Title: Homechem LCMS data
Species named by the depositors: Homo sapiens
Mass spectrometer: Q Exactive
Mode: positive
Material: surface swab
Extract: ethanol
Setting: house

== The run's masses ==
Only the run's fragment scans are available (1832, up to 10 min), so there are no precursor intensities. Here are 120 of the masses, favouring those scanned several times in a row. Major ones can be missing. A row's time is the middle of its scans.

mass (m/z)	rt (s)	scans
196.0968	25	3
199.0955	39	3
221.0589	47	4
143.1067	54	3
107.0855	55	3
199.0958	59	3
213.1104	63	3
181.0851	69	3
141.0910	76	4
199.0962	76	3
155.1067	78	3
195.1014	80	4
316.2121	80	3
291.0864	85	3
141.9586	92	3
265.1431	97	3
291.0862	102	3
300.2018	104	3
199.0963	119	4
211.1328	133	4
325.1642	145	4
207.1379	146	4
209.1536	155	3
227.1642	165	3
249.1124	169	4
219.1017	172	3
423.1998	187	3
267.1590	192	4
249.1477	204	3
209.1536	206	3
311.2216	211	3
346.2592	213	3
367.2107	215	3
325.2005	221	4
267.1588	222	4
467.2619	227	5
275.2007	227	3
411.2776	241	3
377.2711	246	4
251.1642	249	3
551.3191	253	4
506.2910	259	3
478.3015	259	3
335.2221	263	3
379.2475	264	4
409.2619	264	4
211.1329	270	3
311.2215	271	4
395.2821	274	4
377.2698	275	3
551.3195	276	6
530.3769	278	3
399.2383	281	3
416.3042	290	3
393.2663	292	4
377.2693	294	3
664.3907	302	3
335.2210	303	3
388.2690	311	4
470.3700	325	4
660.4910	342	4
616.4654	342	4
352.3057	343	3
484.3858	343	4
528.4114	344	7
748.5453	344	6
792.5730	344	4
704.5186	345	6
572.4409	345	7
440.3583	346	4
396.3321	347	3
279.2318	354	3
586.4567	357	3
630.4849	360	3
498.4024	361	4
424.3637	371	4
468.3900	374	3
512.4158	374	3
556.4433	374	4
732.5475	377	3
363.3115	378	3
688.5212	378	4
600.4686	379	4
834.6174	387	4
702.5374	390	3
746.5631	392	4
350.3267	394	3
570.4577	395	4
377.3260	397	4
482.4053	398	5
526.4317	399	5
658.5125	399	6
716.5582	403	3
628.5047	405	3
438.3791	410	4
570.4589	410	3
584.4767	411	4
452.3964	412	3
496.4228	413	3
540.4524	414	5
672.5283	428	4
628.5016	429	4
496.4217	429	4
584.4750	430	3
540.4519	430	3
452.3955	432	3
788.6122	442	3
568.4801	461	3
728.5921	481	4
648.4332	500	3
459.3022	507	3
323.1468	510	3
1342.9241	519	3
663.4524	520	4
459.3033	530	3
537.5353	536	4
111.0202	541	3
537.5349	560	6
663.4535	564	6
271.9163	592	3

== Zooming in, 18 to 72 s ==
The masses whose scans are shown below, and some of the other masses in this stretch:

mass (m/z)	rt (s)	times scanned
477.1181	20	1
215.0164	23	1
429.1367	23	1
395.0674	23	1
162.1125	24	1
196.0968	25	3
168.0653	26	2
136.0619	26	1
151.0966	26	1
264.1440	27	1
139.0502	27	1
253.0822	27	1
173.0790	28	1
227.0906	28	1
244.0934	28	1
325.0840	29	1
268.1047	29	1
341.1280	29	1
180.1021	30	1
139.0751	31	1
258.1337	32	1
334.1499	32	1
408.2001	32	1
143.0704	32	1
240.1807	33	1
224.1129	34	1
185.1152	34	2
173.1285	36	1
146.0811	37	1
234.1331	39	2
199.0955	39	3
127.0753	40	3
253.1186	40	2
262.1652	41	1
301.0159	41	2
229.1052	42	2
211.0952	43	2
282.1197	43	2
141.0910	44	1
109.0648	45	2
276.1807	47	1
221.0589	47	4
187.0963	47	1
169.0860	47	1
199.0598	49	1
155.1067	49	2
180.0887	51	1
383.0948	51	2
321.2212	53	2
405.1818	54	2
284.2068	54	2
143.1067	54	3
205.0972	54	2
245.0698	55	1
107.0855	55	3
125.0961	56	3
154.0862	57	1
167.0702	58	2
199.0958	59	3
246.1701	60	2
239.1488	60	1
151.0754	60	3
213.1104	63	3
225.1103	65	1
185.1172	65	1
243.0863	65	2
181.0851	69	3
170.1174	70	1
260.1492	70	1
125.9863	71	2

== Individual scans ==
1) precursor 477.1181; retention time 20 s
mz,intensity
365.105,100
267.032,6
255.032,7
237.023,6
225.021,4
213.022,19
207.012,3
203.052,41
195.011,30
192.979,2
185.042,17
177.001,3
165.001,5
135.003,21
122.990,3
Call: Tentative formulas, best first: C22H26ClN4O2S2+, score 0.24.

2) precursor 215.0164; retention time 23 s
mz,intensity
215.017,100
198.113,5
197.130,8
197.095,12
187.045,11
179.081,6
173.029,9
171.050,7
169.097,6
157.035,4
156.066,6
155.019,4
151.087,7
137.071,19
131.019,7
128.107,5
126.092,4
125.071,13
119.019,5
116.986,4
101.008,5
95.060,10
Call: Best ion formula, uncertain: C6H8NaO7+. This scan alone may not settle the call.

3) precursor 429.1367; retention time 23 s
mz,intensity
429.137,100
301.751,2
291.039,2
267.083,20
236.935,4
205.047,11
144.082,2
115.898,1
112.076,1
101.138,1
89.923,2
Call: [M+Na]+ of C17H26O11; a weak lead is COc1cc(C(O)C(O)CO)cc(OC)c1OC1OC(CO)C(O)C(O)C1O or something close to it. This scan alone may not settle the call. (p = 0.63).
Peak formulas, by exact mass:
429.137 C17H26NaO11+ precursor
267.083 C11H16NaO6+
205.047 C9H10NaO4+

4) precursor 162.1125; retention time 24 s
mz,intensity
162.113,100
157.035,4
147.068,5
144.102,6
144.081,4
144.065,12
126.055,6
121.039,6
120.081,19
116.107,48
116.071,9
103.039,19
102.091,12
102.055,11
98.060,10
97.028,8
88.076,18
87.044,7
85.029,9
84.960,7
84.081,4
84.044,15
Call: Ion formula C7H16NO3+; adduct and structure open. (p = 0.99).
Peak formulas, by exact mass:
162.113 C7H16NO3+ precursor
144.102 C7H14NO2+
116.107 C6H14NO+
116.071 C5H10NO2+
103.039 C4H7O3+
102.091 C5H12NO+
102.055 C4H8NO2+
98.060 C5H8NO+
88.076 C4H10NO+
87.044 C4H7O2+
85.029 C4H5O2+
84.081 C5H10N+
84.044 C4H6NO+

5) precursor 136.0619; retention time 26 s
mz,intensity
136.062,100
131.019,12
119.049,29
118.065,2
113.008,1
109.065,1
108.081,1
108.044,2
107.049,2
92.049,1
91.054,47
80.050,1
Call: Ion formula C5H6N5+; adduct and structure open.

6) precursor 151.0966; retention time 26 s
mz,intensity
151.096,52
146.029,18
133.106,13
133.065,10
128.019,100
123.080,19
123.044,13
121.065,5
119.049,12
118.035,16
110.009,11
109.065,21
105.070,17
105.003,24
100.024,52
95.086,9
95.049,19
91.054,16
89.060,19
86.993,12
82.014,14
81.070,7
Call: Ion formula C6H15O4+; adduct and structure open. This scan alone may not settle the call. Much of the strong signal is not assigned to this ion.

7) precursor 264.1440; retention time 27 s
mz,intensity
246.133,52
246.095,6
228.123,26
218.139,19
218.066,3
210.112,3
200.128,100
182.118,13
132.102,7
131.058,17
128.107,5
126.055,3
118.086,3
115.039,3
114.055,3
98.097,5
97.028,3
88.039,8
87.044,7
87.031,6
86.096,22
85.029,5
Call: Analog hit: a known compound | CC(C)CC(NC(C=O)C(O)C(O)C(O)CO)C(=O)O | [M+H]+ | delta -30.0106 | -CH2O. So [M+H]+ of C11H21NO6. The scaffold is a hypothesis.
Peak formulas, by exact mass:
246.133 C11H20NO5+
228.123 C11H18NO4+
218.139 C10H20NO4+
210.112 C11H16NO3+
200.128 C10H18NO3+
182.118 C10H16NO2+
132.102 C6H14NO2+
128.107 C7H14NO+
126.055 C6H8NO2+
114.055 C5H8NO2+
98.097 C6H12N+
97.028 C5H5O2+
88.039 C3H6NO2+
87.044 C4H7O2+
86.096 C5H12N+
85.029 C4H5O2+

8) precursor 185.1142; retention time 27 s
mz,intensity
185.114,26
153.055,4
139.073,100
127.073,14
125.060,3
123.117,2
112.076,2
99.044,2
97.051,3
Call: Ion C6H13N6O+, likely [M+H]+ of C6H12N6O; structure open. (p = 0.78). Likely class: Triazines.
Ranked candidates for C6H12N6O [M+H]+:
2-N-(ethoxymethyl)-1,3,5-triazine-2,4,6-triamine, CCOCNc1nc(N)nc(N)n1, p=49%
not listed, p=51%

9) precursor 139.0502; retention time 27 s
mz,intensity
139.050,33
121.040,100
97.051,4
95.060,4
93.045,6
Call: [M+H]+ of C6H6N2O2, probably Urocanic acid, O=C(O)C=Cc1cnc[nH]1. (p = 0.80).
Peak formulas, by exact mass:
139.050 C6H7N2O2+ precursor
121.040 C6H5N2O+
95.060 C5H7N2+
93.045 C5H5N2+
Ranked candidates for C6H6N2O2 [M+H]+:
Urocanic acid, O=C(O)C=Cc1cnc[nH]1, p=80%
not listed, p=20%

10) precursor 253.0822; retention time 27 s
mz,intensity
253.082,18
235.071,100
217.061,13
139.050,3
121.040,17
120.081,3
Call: Ion C11H13N2O5+, likely [M+H]+ of C11H12N2O5; structure open. (p = 0.93).
Peak formulas, by exact mass:
253.082 C11H13N2O5+ precursor
235.071 C11H11N2O4+
217.061 C11H9N2O3+
121.040 C6H5N2O+
Ranked candidates for C11H12N2O5 [M+H]+:
O=C(O)CCCC(=O)Nc1ncccc1C(=O)O (in silico), p=15%
not listed, p=85%

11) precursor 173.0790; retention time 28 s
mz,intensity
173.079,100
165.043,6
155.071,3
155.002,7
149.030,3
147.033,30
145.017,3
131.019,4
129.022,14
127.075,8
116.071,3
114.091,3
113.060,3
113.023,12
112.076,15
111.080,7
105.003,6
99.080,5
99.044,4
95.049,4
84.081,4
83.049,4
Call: By mass alone: 127.075 C7H11O2+, 116.071 C5H10NO2+, 113.060 C6H9O2+, 113.023 C5H5O3+, 111.080 C7H11O+, 99.080 C6H11O+, 99.044 C5H7O2+, 95.049 C6H7O+.

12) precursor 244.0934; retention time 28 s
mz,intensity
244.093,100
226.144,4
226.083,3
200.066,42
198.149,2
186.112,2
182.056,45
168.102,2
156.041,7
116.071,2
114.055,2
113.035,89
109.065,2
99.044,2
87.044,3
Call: Best ion formula, uncertain: C9H14N3O5+. This scan alone may not settle the call. (p = 0.72).
Peak formulas, by exact mass:
244.093 C9H14N3O5+ precursor
200.066 C7H10N3O4+
182.056 C7H8N3O3+
156.041 C5H6N3O3+
113.035 C4H5N2O2+

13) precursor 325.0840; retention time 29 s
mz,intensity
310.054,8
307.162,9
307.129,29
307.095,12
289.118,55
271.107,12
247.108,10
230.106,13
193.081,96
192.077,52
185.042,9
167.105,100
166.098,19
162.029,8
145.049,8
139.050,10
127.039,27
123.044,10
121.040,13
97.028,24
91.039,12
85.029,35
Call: By mass alone: 139.050 C6H7N2O2+, 127.039 C6H7O3+, 123.044 C7H7O2+, 97.028 C5H5O2+, 91.039 C3H7O3+, 85.029 C4H5O2+.

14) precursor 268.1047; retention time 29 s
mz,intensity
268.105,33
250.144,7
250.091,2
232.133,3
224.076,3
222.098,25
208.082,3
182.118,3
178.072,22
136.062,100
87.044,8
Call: [M+H]+ of C10H13N5O4; best candidate, uncertain: Adenosine, Nc1ncnc2c1ncn2C1OC(CO)C(O)C1O. (p = 0.67).
Peak formulas, by exact mass:
268.105 C10H14N5O4+ precursor
222.098 C9H12N5O2+
178.072 C7H8N5O+
136.062 C5H6N5+
87.044 C4H7O2+
Ranked candidates for C10H13N5O4 [M+H]+:
Adenosine, Nc1ncnc2c1ncn2C1OC(CO)C(O)C1O, p=67%
not listed, p=33%

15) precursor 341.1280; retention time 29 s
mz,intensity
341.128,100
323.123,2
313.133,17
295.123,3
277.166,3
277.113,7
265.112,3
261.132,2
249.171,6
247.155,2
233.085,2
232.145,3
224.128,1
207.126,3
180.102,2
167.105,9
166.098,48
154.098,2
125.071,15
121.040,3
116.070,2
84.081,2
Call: Tentative formulas, best first: C14H21N4O4S+, score 0.43. Losses from the precursor: CO to 313.133, CH2O2 + H2O to 277.113. By mass alone: 166.098 C8H12N3O+, 125.071 C6H9N2O+.

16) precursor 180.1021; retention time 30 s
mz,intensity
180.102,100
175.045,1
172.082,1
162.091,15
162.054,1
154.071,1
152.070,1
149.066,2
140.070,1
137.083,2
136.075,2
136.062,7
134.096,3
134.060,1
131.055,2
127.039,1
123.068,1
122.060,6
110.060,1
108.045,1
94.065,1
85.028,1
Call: Ion C10H14NO2+, likely [M+H]+ of C10H13NO2; structure open. (p = 0.76).
Peak formulas, by exact mass:
180.102 C10H14NO2+ precursor
162.091 C10H12NO+
152.070 C8H10NO2+
137.083 C8H11NO+•
136.075 C8H10NO+
134.096 C9H12N+
122.060 C7H8NO+
108.045 C6H6NO+
94.065 C6H8N+
85.028 C4H5O2+
Ranked candidates for C10H13NO2 [M+H]+:
Maltoxazine, O=C1CCC2=C1N1CCCC1OC2, p=6%
CC(O)=C1CC(=O)C2=C1CCCN2, p=4%
not listed, p=90%

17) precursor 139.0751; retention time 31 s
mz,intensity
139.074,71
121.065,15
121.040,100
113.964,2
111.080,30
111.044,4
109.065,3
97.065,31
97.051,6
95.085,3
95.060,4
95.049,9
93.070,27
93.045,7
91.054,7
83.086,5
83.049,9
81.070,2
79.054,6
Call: Ion formula C8H11O2+; adduct and structure open. (p = 1.00).
Peak formulas, by exact mass:
139.074 C8H11O2+ precursor
121.065 C8H9O+
111.080 C7H11O+
111.044 C6H7O2+
97.065 C6H9O+
95.049 C6H7O+
93.070 C7H9+
91.054 C7H7+
83.086 C6H11+
83.049 C5H7O+
79.054 C6H7+

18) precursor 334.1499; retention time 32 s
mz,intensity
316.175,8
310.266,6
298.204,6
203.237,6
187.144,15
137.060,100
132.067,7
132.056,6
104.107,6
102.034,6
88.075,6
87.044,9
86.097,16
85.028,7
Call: Ion C14H24NO8+, likely [M+NH4]+ of C14H20O8; structure open. (p = 0.95).
Peak formulas, by exact mass:
137.060 C8H9O2+
87.044 C4H7O2+
85.028 C4H5O2+

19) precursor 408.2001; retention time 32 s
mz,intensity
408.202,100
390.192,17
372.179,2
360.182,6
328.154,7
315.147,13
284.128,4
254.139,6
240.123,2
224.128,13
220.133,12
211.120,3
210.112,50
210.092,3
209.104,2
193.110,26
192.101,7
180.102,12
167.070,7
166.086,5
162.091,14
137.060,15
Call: Tentative formulas, best first: C21H30NO7+, score 0.73. Top candidate: [M+H]+ of C21H29NO7. If C21H30NO7+: fragment formulas: 390.192 C21H28NO6+, 372.179 C21H26NO5+, 328.154 C19H22NO4+, 254.139 C13H20NO4+, 240.123 C12H18NO4+, 224.128 C12H18NO3+, 220.133 C13H18NO2+, 210.112 C11H16NO3+, 210.092 C14H12NO+, 192.101 C11H14NO2+, 180.102 C10H14NO2+, 167.070 C9H11O3+, 166.086 C9H12NO2+, 162.091 C10H12NO+, 137.060 C8H9O2+.

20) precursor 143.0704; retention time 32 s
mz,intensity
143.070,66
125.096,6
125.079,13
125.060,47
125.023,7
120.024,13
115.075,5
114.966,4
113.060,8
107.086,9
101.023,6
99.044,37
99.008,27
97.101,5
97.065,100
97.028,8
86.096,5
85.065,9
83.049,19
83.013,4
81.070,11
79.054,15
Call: Ion formula C7H11O3+; adduct and structure open. (p = 0.99).
Peak formulas, by exact mass:
143.070 C7H11O3+ precursor
125.060 C7H9O2+
115.075 C6H11O2+
113.060 C6H9O2+
101.023 C4H5O3+
99.044 C5H7O2+
99.008 C4H3O3+
97.065 C6H9O+
97.028 C5H5O2+
85.065 C5H9O+
83.049 C5H7O+
83.013 C4H3O2+
81.070 C6H9+
79.054 C6H7+

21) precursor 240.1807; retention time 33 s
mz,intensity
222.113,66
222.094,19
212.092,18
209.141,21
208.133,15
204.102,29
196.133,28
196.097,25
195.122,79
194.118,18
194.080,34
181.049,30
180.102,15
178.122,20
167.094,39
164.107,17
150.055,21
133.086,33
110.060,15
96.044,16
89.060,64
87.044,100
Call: Best ion formula, uncertain: C10H26NO5+.

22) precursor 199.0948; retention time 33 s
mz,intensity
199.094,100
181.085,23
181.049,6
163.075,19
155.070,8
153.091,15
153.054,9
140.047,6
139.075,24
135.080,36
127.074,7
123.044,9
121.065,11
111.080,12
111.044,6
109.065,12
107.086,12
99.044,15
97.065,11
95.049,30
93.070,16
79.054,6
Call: Best ion formula, uncertain: C6H11N6O2+. This scan alone may not settle the call.

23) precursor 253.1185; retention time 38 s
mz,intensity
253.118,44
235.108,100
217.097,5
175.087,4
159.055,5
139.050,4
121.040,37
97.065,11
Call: Ion C12H17N2O4+, likely [M+H]+ of C12H16N2O4; structure open. (p = 0.74).
Peak formulas, by exact mass:
253.118 C12H17N2O4+ precursor
235.108 C12H15N2O3+
217.097 C12H13N2O2+
159.055 C9H7N2O+
139.050 C6H7N2O2+
121.040 C6H5N2O+
97.065 C6H9O+

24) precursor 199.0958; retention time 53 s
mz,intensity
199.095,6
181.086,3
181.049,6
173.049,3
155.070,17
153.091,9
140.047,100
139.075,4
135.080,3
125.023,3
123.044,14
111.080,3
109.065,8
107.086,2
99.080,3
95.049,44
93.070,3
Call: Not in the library, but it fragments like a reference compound (COc1cc(O)c(C(C)=O)cc1OC) offset by +2.0157 = +H2. Formula C10H14O4, [M+H]+. The formula is firmer than the structure.
Peak formulas, by exact mass:
199.095 C10H15O4+ precursor
181.086 C10H13O3+
155.070 C8H11O3+
153.091 C9H13O2+
140.047 C7H8O3+•
125.023 C6H5O3+
123.044 C7H7O2+
95.049 C6H7O+

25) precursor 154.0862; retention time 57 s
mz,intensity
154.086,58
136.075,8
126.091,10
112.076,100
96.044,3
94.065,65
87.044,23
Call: Ion formula C8H12NO2+; adduct and structure open. (p = 1.00).
Peak formulas, by exact mass:
154.086 C8H12NO2+ precursor
136.075 C8H10NO+
126.091 C7H12NO+
112.076 C6H10NO+
94.065 C6H8N+
87.044 C4H7O2+

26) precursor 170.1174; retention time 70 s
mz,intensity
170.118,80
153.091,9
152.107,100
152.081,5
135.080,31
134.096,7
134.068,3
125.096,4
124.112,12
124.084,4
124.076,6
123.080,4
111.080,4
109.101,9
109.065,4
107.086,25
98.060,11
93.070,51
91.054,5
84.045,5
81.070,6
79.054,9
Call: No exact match. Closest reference: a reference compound, NCC1(CC(=O)O)CC2CCC2C1 ([M+H]+ 184.1332), shifted by -14.0157 (-CH2). Formula C9H15NO2, [M+H]+. The link is tentative.
Peak formulas, by exact mass:
170.118 C9H16NO2+ precursor
153.091 C9H13O2+
152.107 C9H14NO+
135.080 C9H11O+
134.096 C9H12N+
125.096 C8H13O+
111.080 C7H11O+
109.065 C7H9O+
107.086 C8H11+
93.070 C7H9+
91.054 C7H7+
81.070 C6H9+
79.054 C6H7+

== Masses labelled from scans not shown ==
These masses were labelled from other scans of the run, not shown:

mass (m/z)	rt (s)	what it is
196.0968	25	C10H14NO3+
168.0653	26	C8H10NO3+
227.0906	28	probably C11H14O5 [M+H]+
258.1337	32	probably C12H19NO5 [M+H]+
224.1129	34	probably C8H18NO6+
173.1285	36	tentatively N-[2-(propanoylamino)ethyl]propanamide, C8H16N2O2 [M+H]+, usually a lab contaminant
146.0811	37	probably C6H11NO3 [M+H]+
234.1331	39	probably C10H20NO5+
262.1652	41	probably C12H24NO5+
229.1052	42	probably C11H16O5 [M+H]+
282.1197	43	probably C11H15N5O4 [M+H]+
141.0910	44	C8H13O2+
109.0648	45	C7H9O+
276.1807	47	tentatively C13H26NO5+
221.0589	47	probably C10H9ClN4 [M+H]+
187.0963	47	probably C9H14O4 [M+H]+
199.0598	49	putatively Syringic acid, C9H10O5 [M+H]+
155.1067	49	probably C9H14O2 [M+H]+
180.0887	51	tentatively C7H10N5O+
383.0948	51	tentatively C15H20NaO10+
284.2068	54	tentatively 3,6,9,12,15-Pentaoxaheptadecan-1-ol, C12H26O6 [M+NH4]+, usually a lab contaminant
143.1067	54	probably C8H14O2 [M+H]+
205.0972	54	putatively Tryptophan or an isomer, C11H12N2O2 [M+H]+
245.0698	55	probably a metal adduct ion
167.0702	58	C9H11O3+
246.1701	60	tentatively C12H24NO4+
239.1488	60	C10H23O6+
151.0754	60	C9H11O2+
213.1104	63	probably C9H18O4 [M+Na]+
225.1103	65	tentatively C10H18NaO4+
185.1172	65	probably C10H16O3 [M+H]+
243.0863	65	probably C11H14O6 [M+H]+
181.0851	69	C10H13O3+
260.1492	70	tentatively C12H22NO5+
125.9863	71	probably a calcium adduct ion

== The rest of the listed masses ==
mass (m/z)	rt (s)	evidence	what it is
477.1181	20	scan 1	unknown
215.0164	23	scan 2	tentatively C6H8NaO7+
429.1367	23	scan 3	tentatively COc1cc(C(O)C(O)CO)cc(OC)c1OC1OC(CO)C(O)C(O)C1O or an isomer, C17H26O11 [M+Na]+
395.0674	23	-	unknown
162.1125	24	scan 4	C7H16NO3+
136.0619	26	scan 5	probably C5H6N5+
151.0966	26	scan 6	probably C6H15O4+ (the spectrum may be mixed)
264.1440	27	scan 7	probably C11H21NO6 [M+H]+
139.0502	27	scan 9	likely Urocanic acid, C6H6N2O2 [M+H]+
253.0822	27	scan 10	probably C11H12N2O5 [M+H]+
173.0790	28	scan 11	unknown
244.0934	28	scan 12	tentatively C9H14N3O5+
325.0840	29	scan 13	unknown
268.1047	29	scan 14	tentatively Adenosine, C10H13N5O4 [M+H]+
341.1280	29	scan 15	unknown
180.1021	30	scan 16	probably C10H13NO2 [M+H]+
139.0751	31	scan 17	C8H11O2+
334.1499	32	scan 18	probably C14H20O8 [M+NH4]+
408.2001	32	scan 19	unknown
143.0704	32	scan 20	C7H11O3+
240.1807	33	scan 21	tentatively C10H26NO5+
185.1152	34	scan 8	probably C6H12N6O [M+H]+
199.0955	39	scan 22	tentatively C6H11N6O2+
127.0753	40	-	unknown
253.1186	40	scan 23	probably C12H16N2O4 [M+H]+
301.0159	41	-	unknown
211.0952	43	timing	probably [M+H-H2O]+ of the molecule that gives 229.1052 (C11H16O5)
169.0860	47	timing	probably [M+H-H2O]+ of the molecule that gives 187.0963 (C9H14O4)
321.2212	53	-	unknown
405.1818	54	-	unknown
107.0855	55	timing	probably [M+H-2H2O]+ of the molecule that gives 143.1067 (C8H14O2)
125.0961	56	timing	probably [M+H-H2O]+ of the molecule that gives 143.1067 (C8H14O2)
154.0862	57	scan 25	C8H12NO2+
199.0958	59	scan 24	probably C10H14O4 [M+H]+
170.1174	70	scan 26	probably C9H15NO2 [M+H]+

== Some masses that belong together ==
- At 42 s, 2 masses probably come from one molecule, C11H16O5: 229.1052 [M+H]+ and 211.0952 [M+H-H2O]+.
- At 47 s, 2 masses probably come from one molecule, C9H14O4: 187.0963 [M+H]+ and 169.0860 [M+H-H2O]+.
- At 54 s, 3 masses probably come from one molecule, C8H14O2: 143.1067 [M+H]+, 125.0961 [M+H-H2O]+ and 107.0855 [M+H-2H2O]+.